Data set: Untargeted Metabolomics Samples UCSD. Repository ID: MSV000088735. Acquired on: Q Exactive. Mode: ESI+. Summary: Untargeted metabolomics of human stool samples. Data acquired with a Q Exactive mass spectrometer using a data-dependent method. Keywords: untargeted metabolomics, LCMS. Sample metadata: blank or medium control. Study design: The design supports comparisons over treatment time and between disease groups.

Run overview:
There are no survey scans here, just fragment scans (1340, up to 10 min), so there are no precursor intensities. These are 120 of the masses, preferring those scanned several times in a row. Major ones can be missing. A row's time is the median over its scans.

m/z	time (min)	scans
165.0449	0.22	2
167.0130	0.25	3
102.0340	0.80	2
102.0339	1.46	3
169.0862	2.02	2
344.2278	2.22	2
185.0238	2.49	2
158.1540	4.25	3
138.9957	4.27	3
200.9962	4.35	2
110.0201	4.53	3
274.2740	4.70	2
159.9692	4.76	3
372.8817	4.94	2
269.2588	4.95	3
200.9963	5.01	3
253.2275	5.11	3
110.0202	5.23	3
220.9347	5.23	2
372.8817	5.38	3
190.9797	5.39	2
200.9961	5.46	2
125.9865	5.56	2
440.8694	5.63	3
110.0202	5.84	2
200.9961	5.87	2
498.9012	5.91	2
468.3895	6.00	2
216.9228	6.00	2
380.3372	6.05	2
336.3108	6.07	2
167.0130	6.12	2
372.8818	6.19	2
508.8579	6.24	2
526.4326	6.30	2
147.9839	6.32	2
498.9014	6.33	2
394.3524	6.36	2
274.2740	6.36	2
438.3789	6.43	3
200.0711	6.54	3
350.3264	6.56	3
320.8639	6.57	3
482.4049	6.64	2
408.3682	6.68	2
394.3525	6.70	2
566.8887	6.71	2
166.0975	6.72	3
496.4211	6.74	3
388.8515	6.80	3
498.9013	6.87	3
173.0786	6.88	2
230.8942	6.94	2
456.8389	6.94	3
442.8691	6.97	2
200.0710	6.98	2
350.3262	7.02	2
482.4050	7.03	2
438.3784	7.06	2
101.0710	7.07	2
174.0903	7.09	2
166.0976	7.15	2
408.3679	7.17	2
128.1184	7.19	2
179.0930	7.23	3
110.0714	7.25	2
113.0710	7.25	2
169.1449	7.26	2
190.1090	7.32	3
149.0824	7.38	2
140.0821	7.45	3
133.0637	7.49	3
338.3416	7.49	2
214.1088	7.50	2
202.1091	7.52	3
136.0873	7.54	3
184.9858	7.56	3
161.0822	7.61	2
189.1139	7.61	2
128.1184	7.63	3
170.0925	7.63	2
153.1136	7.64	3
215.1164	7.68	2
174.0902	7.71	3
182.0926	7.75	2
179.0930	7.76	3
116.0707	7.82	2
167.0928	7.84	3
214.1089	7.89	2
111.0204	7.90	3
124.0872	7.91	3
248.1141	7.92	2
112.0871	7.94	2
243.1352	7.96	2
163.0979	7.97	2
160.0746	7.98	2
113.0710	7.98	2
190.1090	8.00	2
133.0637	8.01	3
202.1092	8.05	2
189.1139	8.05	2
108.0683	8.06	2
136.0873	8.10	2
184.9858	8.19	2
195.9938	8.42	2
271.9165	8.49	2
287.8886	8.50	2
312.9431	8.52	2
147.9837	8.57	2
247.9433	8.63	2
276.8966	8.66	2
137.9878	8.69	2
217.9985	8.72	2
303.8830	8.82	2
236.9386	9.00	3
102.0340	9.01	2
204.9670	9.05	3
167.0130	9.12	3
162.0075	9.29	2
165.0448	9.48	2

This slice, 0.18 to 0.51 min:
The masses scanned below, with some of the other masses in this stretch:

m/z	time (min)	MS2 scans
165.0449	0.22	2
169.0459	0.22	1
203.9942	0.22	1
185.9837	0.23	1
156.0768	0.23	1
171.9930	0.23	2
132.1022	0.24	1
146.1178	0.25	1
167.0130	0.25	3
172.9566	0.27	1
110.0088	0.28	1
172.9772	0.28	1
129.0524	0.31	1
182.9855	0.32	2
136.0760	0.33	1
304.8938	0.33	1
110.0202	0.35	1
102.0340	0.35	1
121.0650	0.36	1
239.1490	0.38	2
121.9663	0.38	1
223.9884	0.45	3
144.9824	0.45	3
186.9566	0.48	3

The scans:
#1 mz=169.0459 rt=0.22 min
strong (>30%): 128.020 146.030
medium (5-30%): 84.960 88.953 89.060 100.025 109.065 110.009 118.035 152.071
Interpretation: Likely magnesium adduct ion: MgC5H9N2O3+. This scan alone may not settle the call.

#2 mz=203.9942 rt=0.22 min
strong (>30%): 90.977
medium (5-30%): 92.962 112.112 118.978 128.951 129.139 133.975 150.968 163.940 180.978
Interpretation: Likely inorganic or metal-containing ion.

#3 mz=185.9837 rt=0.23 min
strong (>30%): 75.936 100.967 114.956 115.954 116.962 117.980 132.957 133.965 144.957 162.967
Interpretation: Likely inorganic or metal-containing ion.

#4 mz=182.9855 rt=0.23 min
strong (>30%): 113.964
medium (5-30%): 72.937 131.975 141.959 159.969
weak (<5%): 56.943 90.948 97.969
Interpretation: Likely inorganic or metal-containing ion.

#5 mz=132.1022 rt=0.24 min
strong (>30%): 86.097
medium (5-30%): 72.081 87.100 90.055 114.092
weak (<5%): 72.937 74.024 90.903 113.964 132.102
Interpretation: Tentatively Leucine, CC(C)CC(N)C(=O)O or a related isomer (C6H13NO2, [M+H]+). Class: Carboxylic acids and derivatives.
Peak formulas, by exact mass: 132.102 C6H14NO2+ precursor | 114.092 C6H12NO+ (loss of H2O) | 90.055 C3H8NO2+ (loss of C3H6) | 86.097 C5H12N+ (loss of CH2O2) | 72.081 C4H10N+ (loss of C2H4O2)

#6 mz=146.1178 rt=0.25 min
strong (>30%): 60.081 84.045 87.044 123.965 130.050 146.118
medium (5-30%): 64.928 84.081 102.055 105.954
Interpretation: The ion is C7H16NO2+.
Peak formulas, by exact mass: 146.118 C7H16NO2+ precursor | 102.055 C4H8NO2+ (loss of C3H8) | 87.044 C4H7O2+ (loss of C3H9N) | 84.081 C5H10N+ (loss of C2H6O2) | 84.045 C4H6NO+ | 60.081 C3H10N+ (loss of C4H6O2)

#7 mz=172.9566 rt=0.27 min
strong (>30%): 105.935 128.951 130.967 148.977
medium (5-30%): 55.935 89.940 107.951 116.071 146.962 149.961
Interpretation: Likely inorganic or metal-containing ion.

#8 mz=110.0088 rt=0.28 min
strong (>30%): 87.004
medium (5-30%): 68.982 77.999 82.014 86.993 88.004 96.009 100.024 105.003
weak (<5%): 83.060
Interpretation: Likely magnesium adduct ion: MgC3H4NO2+.

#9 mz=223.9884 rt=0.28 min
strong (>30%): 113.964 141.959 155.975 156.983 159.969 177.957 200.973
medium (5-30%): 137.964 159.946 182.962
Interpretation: Likely inorganic or metal-containing ion.

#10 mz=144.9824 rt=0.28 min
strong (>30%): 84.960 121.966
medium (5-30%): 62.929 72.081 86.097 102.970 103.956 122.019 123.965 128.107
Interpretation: Likely inorganic or metal-containing ion.

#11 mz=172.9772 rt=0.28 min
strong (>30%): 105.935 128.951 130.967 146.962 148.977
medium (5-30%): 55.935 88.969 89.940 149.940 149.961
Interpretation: Likely inorganic or metal-containing ion.

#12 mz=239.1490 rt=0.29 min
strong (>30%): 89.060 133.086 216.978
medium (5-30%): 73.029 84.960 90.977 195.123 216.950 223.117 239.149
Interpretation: [M+H]+ of C10H22O6; best candidate, uncertain: pentaethylene glycol, OCCOCCOCCOCCOCCO.
Peak formulas, by exact mass: 239.149 C10H23O6+ precursor | 223.117 C9H19O6+ (loss of CH4) | 195.123 C8H19O5+ (loss of C2H4O) | 133.086 C6H13O3+ (loss of C4H10O3) | 89.060 C4H9O2+ (loss of C6H14O4) | 73.029 C3H5O2+
Possible structures for C10H22O6 [M+H]+ (probability): 67% pentaethylene glycol, OCCOCCOCCOCCOCCO | 4% 4-[2-[2-(2-hydroxyethoxy)ethoxy]ethoxy]butane-1,3-diol, OCCOCCOCCOCC(O)CCO | 29% other

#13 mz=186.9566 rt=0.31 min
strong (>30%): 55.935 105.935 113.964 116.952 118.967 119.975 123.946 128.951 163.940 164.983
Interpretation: Likely inorganic or metal-containing ion.

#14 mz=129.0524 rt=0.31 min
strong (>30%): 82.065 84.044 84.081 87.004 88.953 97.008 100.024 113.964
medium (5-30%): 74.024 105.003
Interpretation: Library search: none. No confident formula.

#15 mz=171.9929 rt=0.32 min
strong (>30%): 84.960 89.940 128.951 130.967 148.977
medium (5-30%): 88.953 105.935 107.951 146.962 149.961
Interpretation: Likely inorganic or metal-containing ion.

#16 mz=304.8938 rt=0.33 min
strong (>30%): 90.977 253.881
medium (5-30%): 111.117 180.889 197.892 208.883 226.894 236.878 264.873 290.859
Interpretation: Likely inorganic or metal-containing ion.

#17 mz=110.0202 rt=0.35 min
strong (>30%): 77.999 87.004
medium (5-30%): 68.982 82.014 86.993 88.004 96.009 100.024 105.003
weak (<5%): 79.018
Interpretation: Likely inorganic or metal-containing ion.

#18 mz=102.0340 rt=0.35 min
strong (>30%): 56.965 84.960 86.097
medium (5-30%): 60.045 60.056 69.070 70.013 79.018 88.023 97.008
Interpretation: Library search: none. No confident formula.

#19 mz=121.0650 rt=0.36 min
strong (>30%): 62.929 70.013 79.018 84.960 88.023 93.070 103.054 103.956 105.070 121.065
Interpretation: The ion is C8H9O+.

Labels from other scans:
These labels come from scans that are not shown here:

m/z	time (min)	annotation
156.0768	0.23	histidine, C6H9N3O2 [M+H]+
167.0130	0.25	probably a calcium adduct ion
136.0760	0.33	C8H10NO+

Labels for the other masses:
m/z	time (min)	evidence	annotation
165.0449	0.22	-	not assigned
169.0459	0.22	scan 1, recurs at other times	probably a magnesium adduct ion (perhaps background, or a peak's tail)
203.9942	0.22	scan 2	probably an inorganic or metal-containing ion
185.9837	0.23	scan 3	probably an inorganic or metal-containing ion
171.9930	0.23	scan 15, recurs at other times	probably an inorganic or metal-containing ion (perhaps background, or a peak's tail)
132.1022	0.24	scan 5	tentatively Leucine or an isomer, C6H13NO2 [M+H]+
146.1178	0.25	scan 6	C7H16NO2+
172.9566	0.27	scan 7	probably an inorganic or metal-containing ion
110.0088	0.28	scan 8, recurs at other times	probably a magnesium adduct ion (perhaps background, or a peak's tail)
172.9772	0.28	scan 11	probably an inorganic or metal-containing ion
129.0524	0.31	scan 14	not assigned
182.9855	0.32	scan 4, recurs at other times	probably an inorganic or metal-containing ion (perhaps background, or a peak's tail)
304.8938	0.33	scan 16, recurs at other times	probably an inorganic or metal-containing ion (perhaps background, or a peak's tail)
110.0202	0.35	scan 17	probably an inorganic or metal-containing ion
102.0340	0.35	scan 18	not assigned
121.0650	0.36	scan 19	probably C8H9O+
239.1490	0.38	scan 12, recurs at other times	tentatively pentaethylene glycol, C10H22O6 [M+H]+, usually a lab contaminant (perhaps background, or a peak's tail)
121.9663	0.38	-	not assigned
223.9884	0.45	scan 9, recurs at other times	probably an inorganic or metal-containing ion (perhaps background, or a peak's tail)
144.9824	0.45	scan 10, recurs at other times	probably an inorganic or metal-containing ion (perhaps background, or a peak's tail)
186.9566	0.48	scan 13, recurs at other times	probably an inorganic or metal-containing ion (perhaps background, or a peak's tail)